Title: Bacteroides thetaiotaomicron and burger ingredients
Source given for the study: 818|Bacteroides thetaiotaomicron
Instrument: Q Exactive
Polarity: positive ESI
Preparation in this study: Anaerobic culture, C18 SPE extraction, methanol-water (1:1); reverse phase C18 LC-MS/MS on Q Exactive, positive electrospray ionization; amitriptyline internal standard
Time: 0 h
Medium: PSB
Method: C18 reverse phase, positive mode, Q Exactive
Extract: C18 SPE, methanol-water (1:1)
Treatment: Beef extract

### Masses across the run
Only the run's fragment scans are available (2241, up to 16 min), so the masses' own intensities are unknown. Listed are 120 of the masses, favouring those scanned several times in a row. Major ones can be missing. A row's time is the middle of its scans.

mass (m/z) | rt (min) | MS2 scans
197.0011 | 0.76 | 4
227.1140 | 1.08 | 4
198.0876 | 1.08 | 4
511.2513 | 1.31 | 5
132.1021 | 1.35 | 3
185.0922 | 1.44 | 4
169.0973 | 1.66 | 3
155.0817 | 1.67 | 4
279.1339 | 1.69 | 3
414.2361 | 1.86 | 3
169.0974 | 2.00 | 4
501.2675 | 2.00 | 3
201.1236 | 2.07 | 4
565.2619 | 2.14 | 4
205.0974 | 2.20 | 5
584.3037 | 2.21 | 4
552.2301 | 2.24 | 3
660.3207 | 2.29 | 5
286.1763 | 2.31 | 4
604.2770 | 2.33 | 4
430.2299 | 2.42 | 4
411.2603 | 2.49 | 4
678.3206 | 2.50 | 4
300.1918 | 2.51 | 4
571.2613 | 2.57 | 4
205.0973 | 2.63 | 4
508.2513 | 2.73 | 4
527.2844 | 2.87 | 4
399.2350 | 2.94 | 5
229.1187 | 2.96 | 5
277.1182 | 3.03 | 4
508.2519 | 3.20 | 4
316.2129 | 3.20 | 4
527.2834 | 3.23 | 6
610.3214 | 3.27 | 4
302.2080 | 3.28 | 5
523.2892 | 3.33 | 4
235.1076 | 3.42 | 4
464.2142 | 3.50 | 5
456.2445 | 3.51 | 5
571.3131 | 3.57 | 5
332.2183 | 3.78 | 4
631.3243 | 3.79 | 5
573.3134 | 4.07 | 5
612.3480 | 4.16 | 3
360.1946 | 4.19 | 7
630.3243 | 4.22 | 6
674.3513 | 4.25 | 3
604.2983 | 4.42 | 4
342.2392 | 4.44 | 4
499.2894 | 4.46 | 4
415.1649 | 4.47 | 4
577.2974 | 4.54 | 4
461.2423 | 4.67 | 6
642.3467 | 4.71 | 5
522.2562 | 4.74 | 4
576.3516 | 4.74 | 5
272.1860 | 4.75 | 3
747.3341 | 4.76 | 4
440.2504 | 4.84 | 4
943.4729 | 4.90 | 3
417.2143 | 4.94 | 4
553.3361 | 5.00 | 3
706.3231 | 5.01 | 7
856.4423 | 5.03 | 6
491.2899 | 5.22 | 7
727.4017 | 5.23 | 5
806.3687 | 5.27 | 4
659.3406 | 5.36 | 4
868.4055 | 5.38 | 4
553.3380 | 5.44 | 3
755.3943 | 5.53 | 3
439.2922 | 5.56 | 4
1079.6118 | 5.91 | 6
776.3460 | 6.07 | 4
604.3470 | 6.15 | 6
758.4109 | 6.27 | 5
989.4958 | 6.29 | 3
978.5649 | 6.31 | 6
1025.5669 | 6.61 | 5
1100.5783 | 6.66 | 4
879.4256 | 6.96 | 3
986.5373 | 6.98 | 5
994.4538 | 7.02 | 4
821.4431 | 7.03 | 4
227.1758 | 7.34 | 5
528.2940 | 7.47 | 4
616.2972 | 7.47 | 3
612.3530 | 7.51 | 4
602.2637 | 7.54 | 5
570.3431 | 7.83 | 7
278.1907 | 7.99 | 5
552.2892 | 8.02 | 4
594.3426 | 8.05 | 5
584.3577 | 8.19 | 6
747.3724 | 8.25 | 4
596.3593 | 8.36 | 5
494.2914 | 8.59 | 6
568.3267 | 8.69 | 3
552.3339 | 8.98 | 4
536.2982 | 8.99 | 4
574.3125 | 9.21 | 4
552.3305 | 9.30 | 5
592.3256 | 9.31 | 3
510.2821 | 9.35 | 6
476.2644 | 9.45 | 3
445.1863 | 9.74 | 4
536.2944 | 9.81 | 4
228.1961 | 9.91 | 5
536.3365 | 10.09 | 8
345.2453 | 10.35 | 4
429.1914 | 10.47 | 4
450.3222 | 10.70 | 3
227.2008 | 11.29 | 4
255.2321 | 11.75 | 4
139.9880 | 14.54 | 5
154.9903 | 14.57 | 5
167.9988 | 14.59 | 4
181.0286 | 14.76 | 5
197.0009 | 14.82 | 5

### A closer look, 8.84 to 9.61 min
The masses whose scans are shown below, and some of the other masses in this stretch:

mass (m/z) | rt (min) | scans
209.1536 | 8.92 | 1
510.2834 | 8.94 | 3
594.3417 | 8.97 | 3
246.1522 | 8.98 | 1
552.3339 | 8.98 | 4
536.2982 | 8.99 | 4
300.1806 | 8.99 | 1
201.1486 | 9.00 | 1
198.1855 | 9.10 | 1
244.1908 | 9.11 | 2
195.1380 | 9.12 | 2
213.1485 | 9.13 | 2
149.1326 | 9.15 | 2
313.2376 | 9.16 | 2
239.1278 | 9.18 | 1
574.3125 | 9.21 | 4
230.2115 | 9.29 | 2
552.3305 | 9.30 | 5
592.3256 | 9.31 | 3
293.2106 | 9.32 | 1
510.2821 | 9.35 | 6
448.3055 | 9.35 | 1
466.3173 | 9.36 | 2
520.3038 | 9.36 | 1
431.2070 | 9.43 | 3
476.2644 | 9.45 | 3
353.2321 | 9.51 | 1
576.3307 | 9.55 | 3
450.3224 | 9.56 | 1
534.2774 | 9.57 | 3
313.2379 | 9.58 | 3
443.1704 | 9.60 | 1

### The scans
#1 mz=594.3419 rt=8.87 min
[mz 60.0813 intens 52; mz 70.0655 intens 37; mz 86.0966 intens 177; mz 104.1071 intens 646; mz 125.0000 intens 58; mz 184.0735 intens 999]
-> Fragments with one fitting formula: 104.1071 C5H14NO+, 86.0966 C5H12N+, 60.0813 C3H10N+. Often a marker: 104.1071 (choline); isomers are possible.

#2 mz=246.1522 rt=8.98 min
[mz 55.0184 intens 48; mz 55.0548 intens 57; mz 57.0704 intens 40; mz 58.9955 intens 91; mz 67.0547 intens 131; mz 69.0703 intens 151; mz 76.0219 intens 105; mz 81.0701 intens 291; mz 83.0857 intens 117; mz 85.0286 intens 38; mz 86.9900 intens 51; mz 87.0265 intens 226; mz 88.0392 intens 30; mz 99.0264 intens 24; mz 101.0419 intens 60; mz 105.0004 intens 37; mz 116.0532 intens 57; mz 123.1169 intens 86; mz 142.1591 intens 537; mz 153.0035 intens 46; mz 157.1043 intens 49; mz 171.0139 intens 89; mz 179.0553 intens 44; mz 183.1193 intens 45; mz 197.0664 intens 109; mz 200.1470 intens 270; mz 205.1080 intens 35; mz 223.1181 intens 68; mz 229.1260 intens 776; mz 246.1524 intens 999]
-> [M+H]+ of C12H23NO2S; best candidate, uncertain: 2-octyl-1,3-thiazolidine-4-carboxylic acid, CCCCCCCCC1NC(C(=O)O)CS1. Estimated probability 0.70. Likely class: Carboxylic acids and derivatives.
Structure candidates for C12H23NO2S [M+H]+, most likely first:
2-octyl-1,3-thiazolidine-4-carboxylic acid, CCCCCCCCC1NC(C(=O)O)CS1 (0.70)
not listed (0.30)
Assigned peaks:
246.1524 = precursor
229.1260 = C12H21O2S+ (loss of NH3)
200.1470 = C11H22NS+ (loss of CH2O2)
157.1043 = C9H17S+ (loss of C3H7NO2)
142.1591 = C9H20N+ (loss of C3H4O2S)
123.1169 = C9H15+ (loss of C3H9NO2S)
116.0532 = C5H10NS+ (loss of C7H14O2)
105.0004 = C3H5O2S+ (loss of C9H19N)
101.0419 = C5H9S+ (loss of C7H15NO2)
87.0265 = C4H7S+ (loss of C8H17NO2)
86.9900 = C3H3OS+ (loss of C9H21NO)
85.0286 = C4H5O2+ (loss of C8H19NS)
83.0857 = C6H11+ (loss of C6H13NO2S)
81.0701 = C6H9+ (loss of C6H15NO2S)
76.0219 = C2H6NS+ (loss of C10H18O2)
69.0703 = C5H9+ (loss of C7H15NO2S)
67.0547 = C5H7+ (loss of C7H17NO2S)
58.9955 = C2H3S+ (loss of C10H21NO2)
57.0704 = C4H9+ (loss of C8H15NO2S)
55.0548 = C4H7+ (loss of C8H17NO2S)
55.0184 = C3H3O+ (loss of C9H21NOS)

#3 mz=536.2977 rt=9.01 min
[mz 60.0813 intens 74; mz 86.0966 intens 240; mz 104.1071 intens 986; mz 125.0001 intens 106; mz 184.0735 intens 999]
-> Ranked ion formulas (unconfirmed): C25H47NO9P+, score 0.69. Top candidate: [M+H]+ of C25H46NO9P. Assuming C25H47NO9P+: assigned product ions: 184.0735 C5H15NO4P+, 125.0001 C2H6O4P+, 104.1071 C5H14NO+, 86.0966 C5H12N+, 60.0813 C3H10N+.

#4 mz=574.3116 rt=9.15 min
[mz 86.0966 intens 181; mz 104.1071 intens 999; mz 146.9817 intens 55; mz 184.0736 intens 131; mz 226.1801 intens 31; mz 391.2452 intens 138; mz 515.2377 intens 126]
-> A weak lead: LPC 18:2;O2, C26H50NO9P, [M+Na]+. Estimated probability 0.79.
Assigned peaks:
515.2377 = C23H41NaO9P+ (loss of C3H9N)
391.2452 = C21H36NaO5+ (loss of C5H14NO4P)
146.9817 = C2H5NaO4P+
104.1071 = C5H14NO+
86.0966 = C5H12N+

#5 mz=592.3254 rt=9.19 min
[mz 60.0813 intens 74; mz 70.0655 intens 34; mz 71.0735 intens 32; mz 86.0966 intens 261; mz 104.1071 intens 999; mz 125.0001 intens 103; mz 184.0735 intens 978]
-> Tentatively 2-(prostaglandin H2)-glycero-3-phosphocholine, CCCCCC(O)C=CC1C2CC(OO2)C1CC=CCCCC(=O)OC(CO)COP(=O)([O-])OCC[N+](C)(C)C or a related isomer (C28H50NO10P, [M+H]+). Estimated probability 0.51. Likely class: Fatty Acyls.
Structure candidates for C28H50NO10P [M+H]+, most likely first:
2-(prostaglandin H2)-glycero-3-phosphocholine, CCCCCC(O)C=CC1C2CC(OO2)C1CC=CCCCC(=O)OC(CO)COP(=O)([O-])OCC[N+](C)(C)C (0.16)
2-(prostaglandin E2)-glycero-3-phosphocholine, CCCCCC(O)C=CC1C(O)CC(=O)C1CC=CCCCC(=O)OC(CO)COP(=O)([O-])OCC[N+](C)(C)C (0.12)
not listed (0.72)
Assigned peaks:
184.0735 = C5H15NO4P+
125.0001 = C2H6O4P+
104.1071 = C5H14NO+
86.0966 = C5H12N+
60.0813 = C3H10N+

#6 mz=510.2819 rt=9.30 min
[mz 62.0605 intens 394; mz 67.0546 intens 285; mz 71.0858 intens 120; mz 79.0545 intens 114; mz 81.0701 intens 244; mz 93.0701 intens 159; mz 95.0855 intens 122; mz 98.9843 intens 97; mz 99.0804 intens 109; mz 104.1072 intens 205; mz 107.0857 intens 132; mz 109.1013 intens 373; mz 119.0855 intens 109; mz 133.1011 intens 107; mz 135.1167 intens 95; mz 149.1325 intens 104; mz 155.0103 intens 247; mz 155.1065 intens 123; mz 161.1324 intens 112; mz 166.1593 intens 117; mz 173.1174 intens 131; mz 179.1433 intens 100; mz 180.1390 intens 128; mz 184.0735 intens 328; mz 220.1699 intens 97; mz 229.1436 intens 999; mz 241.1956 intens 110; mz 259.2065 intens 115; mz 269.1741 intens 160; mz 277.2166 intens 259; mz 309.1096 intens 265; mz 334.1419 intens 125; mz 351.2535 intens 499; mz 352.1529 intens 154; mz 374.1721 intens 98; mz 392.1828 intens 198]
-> Best ion formula, uncertain: C23H45NO9P+. Estimated probability 0.69.
Assigned peaks:
392.1828 = C17H31NO7P+ (loss of C6H14O2)
352.1529 = C14H27NO7P+ (loss of C9H18O2)
351.2535 = C21H35O4+
334.1419 = C14H25NO6P+ (loss of C9H20O3)
309.1096 = C12H22O7P+
277.2166 = C18H29O2+
269.1741 = C15H25O4+
259.2065 = C18H27O+
241.1956 = C18H25+
229.1436 = C12H21O4+
220.1699 = C14H22NO+
184.0735 = C5H15NO4P+
180.1390 = C11H18NO+
179.1433 = C12H19O+
173.1174 = C9H17O3+
166.1593 = C11H20N+
161.1324 = C12H17+
155.1065 = C9H15O2+
155.0103 = C3H8O5P+
149.1325 = C11H17+
135.1167 = C10H15+
133.1011 = C10H13+
119.0855 = C9H11+
109.1013 = C8H13+
107.0857 = C8H11+
104.1072 = C5H14NO+
99.0804 = C6H11O+
98.9843 = H4O4P+
95.0855 = C7H11+
93.0701 = C7H9+
81.0701 = C6H9+
79.0545 = C6H7+
71.0858 = C5H11+
67.0546 = C5H7+
62.0605 = C2H8NO+

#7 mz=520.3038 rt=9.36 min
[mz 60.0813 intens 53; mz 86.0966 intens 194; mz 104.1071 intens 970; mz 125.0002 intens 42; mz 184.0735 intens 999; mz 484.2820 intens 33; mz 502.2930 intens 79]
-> A weak lead: LPC 17:3;O, C25H46NO8P, [M+H]+. Estimated probability 0.65.
Assigned peaks:
502.2930 = C25H45NO7P+ (loss of H2O)
184.0735 = C5H15NO4P+
125.0002 = C2H6O4P+
104.1071 = C5H14NO+
86.0966 = C5H12N+
60.0813 = C3H10N+

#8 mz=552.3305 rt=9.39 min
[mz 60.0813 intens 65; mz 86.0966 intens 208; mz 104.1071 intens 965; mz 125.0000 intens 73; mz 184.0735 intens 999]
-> A weak lead: LPC 18:2;O2, C26H50NO9P, [M+H]+. Estimated probability 0.91.
Assigned peaks:
184.0735 = C5H15NO4P+
125.0000 = C2H6O4P+
104.1071 = C5H14NO+
86.0966 = C5H12N+
60.0813 = C3H10N+

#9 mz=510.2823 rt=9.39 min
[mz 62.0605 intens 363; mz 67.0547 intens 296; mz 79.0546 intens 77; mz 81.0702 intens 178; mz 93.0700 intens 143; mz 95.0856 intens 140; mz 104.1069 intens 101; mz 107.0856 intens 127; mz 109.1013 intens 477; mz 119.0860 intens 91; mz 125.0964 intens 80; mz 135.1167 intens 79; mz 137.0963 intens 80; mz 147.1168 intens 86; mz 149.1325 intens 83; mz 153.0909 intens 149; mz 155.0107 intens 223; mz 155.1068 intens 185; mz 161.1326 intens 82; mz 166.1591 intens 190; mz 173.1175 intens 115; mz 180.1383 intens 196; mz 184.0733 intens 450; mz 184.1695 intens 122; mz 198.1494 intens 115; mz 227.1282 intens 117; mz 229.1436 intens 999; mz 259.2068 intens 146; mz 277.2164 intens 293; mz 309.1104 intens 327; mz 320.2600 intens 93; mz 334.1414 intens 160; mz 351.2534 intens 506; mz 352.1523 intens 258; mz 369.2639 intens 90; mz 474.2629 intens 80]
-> Best ion formula, uncertain: C23H45NO9P+. Estimated probability 0.69.
Assigned peaks:
474.2629 = C23H41NO7P+ (loss of 2 H2O)
369.2639 = C21H37O5+ (loss of C2H8NO4P)
352.1523 = C14H27NO7P+ (loss of C9H18O2)
351.2534 = C21H35O4+
334.1414 = C14H25NO6P+ (loss of C9H20O3)
320.2600 = C20H34NO2+
309.1104 = C12H22O7P+
277.2164 = C18H29O2+
259.2068 = C18H27O+
229.1436 = C12H21O4+
227.1282 = C12H19O4+
198.1494 = C11H20NO2+
184.1695 = C11H22NO+
184.0733 = C5H15NO4P+
180.1383 = C11H18NO+
173.1175 = C9H17O3+
166.1591 = C11H20N+
161.1326 = C12H17+
155.1068 = C9H15O2+
155.0107 = C3H8O5P+
153.0909 = C9H13O2+
149.1325 = C11H17+
147.1168 = C11H15+
137.0963 = C9H13O+
135.1167 = C10H15+
125.0964 = C8H13O+
119.0860 = C9H11+
109.1013 = C8H13+
107.0856 = C8H11+
104.1069 = C5H14NO+
95.0856 = C7H11+
93.0700 = C7H9+
81.0702 = C6H9+
79.0546 = C6H7+
67.0547 = C5H7+
62.0605 = C2H8NO+

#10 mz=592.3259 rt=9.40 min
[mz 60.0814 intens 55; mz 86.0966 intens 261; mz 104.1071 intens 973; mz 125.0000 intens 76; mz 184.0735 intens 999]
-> Tentatively 2-(prostaglandin H2)-glycero-3-phosphocholine, CCCCCC(O)C=CC1C2CC(OO2)C1CC=CCCCC(=O)OC(CO)COP(=O)([O-])OCC[N+](C)(C)C or a related isomer (C28H50NO10P, [M+H]+). Estimated probability 0.51. Likely class: Fatty Acyls.
Structure candidates for C28H50NO10P [M+H]+, most likely first:
2-(prostaglandin H2)-glycero-3-phosphocholine, CCCCCC(O)C=CC1C2CC(OO2)C1CC=CCCCC(=O)OC(CO)COP(=O)([O-])OCC[N+](C)(C)C (0.16)
2-(prostaglandin E2)-glycero-3-phosphocholine, CCCCCC(O)C=CC1C(O)CC(=O)C1CC=CCCCC(=O)OC(CO)COP(=O)([O-])OCC[N+](C)(C)C (0.12)
not listed (0.72)
Assigned peaks:
184.0735 = C5H15NO4P+
125.0000 = C2H6O4P+
104.1071 = C5H14NO+
86.0966 = C5H12N+
60.0814 = C3H10N+

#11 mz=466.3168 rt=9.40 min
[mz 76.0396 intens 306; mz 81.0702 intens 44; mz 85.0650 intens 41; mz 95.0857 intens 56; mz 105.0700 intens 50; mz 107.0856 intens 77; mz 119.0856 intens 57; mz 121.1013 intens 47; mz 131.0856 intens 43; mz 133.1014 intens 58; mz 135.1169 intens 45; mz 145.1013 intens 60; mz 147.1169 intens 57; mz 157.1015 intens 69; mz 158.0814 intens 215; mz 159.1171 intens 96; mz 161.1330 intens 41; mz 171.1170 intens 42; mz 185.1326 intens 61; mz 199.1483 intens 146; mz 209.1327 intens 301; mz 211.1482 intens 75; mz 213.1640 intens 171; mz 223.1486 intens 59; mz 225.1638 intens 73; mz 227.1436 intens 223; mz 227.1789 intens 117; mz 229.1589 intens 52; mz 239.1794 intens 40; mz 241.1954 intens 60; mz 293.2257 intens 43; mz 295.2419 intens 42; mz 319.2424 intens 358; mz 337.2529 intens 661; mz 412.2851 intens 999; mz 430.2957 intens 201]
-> Neutral formula C26H43NO6 ([M+H]+); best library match glycocholic acid, SMILES C12CC(O)C3(C)C(C(C)CCC(O)=NCC(=O)O)CCC3C1C(O)CC1CC(O)CCC12C. Compound class: Lipids and lipid-like molecules > Steroids and steroid derivatives.
Assigned peaks:
430.2957 = C26H40NO4+ (loss of 2 H2O)
412.2851 = C26H38NO3+ (loss of 3 H2O)
337.2529 = C24H33O+
319.2424 = C24H31+
241.1954 = C18H25+
227.1789 = C17H23+
227.1436 = C16H19O+
225.1638 = C17H21+
223.1486 = C17H19+
213.1640 = C16H21+
211.1482 = C16H19+
209.1327 = C16H17+
199.1483 = C15H19+
185.1326 = C14H17+
171.1170 = C13H15+
161.1330 = C12H17+
159.1171 = C12H15+
158.0814 = C7H12NO3+ from *C(C)CCC(O)=NCC(=O)O
157.1015 = C12H13+
147.1169 = C11H15+
145.1013 = C11H13+
135.1169 = C10H15+
133.1014 = C10H13+
131.0856 = C10H11+
121.1013 = C9H13+
119.0856 = C9H11+
107.0856 = C8H11+
105.0700 = C8H9+
95.0857 = C7H11+
85.0650 = C5H9O+
81.0702 = C6H9+
76.0396 = C2H6NO2+

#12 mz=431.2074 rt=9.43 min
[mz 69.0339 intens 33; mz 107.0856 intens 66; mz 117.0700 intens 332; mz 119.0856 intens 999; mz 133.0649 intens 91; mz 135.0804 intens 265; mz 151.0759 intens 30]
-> Best ion formula, uncertain: C24H31O7+. Estimated probability 0.63.
Assigned peaks:
135.0804 = C9H11O+
133.0649 = C9H9O+
119.0856 = C9H11+
117.0700 = C9H9+
107.0856 = C8H11+

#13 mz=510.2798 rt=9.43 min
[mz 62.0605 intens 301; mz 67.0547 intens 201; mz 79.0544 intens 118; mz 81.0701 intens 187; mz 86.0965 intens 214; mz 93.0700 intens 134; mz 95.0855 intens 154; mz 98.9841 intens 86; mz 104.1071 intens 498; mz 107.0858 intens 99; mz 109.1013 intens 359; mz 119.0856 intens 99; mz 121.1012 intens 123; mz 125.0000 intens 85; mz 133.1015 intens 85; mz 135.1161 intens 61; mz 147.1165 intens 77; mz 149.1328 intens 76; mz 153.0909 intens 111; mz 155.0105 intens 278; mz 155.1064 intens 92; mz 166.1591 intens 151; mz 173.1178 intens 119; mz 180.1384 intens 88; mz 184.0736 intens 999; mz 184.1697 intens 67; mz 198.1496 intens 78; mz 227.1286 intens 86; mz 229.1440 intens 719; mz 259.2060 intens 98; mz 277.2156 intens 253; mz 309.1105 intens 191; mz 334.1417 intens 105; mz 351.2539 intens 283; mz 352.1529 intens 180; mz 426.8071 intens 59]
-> Elutes with scan 11, and the two masses fit one molecule, C26H43NO6, as [M+H]+ there and [M+2Na-H]+ here. Without that clue: Fragments with one fitting formula: 173.1178 C9H17O3+, 166.1591 C11H20N+, 149.1328 C11H17+, 147.1165 C11H15+, 133.1015 C10H13+, 121.1012 C9H13+, 119.0856 C9H11+, 109.1013 C8H13+, 107.0858 C8H11+, 104.1071 C5H14NO+, 95.0855 C7H11+, 93.0700 C7H9+, 86.0965 C5H12N+, 81.0701 C6H9+, 79.0544 C6H7+, 67.0547 C5H7+, 62.0605 C2H8NO+. Often a marker: 104.1071 (choline); isomers are possible.

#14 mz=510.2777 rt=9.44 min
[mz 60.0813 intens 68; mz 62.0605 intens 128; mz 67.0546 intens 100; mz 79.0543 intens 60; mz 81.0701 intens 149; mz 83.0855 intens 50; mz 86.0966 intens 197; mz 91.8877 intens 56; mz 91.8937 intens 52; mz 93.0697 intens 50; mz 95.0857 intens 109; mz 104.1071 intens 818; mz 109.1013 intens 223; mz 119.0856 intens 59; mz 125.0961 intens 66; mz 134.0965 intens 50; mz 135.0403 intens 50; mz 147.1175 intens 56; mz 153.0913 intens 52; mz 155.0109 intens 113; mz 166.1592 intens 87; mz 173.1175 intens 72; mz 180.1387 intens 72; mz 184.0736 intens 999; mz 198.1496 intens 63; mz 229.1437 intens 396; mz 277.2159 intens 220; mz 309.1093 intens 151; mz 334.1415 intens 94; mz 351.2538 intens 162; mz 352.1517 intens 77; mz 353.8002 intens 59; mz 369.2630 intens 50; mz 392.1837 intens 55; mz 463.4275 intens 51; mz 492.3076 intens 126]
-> Appears at about the same time as scan 11, and together they fit one molecule, C26H43NO6, as [M+H]+ there and [M+2Na-H]+ here. Going by this scan only: Fragments with one fitting formula: 173.1175 C9H17O3+, 166.1592 C11H20N+, 147.1175 C11H15+, 125.0961 C8H13O+, 119.0856 C9H11+, 109.1013 C8H13+, 104.1071 C5H14NO+, 95.0857 C7H11+, 86.0966 C5H12N+, 81.0701 C6H9+, 79.0543 C6H7+, 67.0546 C5H7+, 62.0605 C2H8NO+, 60.0813 C3H10N+. Often a marker: 104.1071 (choline); isomers are possible.

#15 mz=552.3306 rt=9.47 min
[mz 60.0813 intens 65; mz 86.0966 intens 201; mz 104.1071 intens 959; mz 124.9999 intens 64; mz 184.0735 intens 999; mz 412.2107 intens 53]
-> A weak lead: LPC 18:2;O2, C26H50NO9P, [M+H]+. Estimated probability 0.91.
Assigned peaks:
412.2107 = C17H35NO8P+ (loss of C9H16O)
184.0735 = C5H15NO4P+
124.9999 = C2H6O4P+
104.1071 = C5H14NO+
86.0966 = C5H12N+
60.0813 = C3H10N+

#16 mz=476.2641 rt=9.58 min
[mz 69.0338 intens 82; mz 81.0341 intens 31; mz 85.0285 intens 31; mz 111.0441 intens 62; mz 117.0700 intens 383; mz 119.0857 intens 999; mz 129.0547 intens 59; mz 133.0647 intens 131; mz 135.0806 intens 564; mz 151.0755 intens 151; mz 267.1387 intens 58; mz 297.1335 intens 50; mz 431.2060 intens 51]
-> Best ion formula, uncertain: C26H38NO7+. Estimated probability 0.61.
Assigned peaks:
431.2060 = C24H31O7+ (loss of C2H7N)
297.1335 = C15H21O6+ (loss of C11H17NO)
267.1387 = C18H19O2+
151.0755 = C9H11O2+
135.0806 = C9H11O+
133.0647 = C9H9O+
129.0547 = C6H9O3+
119.0857 = C9H11+
117.0700 = C9H9+
111.0441 = C6H7O2+
69.0338 = C4H5O+

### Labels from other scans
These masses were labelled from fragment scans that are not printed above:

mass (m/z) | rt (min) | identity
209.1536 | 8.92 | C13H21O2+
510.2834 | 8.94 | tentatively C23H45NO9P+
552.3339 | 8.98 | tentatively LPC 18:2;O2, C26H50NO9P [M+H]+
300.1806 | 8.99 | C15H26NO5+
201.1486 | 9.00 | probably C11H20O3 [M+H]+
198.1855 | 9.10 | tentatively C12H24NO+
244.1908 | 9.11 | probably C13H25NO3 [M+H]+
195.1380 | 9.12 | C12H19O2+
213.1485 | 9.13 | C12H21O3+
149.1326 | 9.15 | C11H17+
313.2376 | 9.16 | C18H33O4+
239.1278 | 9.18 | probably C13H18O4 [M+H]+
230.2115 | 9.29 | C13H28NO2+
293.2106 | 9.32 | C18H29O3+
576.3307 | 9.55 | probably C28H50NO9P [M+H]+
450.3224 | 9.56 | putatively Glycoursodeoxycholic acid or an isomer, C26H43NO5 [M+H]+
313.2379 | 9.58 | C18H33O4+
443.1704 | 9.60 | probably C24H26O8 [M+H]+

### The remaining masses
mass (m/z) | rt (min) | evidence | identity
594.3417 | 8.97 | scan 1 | not assigned
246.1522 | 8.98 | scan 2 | tentatively 2-octyl-1,3-thiazolidine-4-carboxylic acid, C12H23NO2S [M+H]+
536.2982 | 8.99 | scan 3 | not assigned
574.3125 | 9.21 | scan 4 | tentatively LPC 18:2;O2, C26H50NO9P [M+Na]+
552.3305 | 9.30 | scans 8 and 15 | tentatively LPC 18:2;O2, C26H50NO9P [M+H]+
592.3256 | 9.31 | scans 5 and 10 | tentatively 2-(prostaglandin H2)-glycero-3-phosphocholine or an isomer, C28H50NO10P [M+H]+
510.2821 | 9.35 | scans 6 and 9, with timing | tentatively C23H45NO9P+, though it may just be [M+2Na-H]+ of the molecule that gives 466.3173 (putatively glycocholic acid)
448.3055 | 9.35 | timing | probably [M+H-H2O]+ of the molecule that gives 466.3173 (putatively glycocholic acid)
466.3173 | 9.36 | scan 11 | putatively glycocholic acid, C26H43NO6 [M+H]+
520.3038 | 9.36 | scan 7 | tentatively LPC 17:3;O, C25H46NO8P [M+H]+
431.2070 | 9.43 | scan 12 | tentatively C24H31O7+
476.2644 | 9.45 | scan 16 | tentatively C26H38NO7+
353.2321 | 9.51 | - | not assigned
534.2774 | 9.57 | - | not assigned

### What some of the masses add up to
- At 9.36 min, 2 masses probably come from one molecule, putatively glycocholic acid (C26H43NO6): 466.3173 [M+H]+ and 448.3055 [M+H-H2O]+.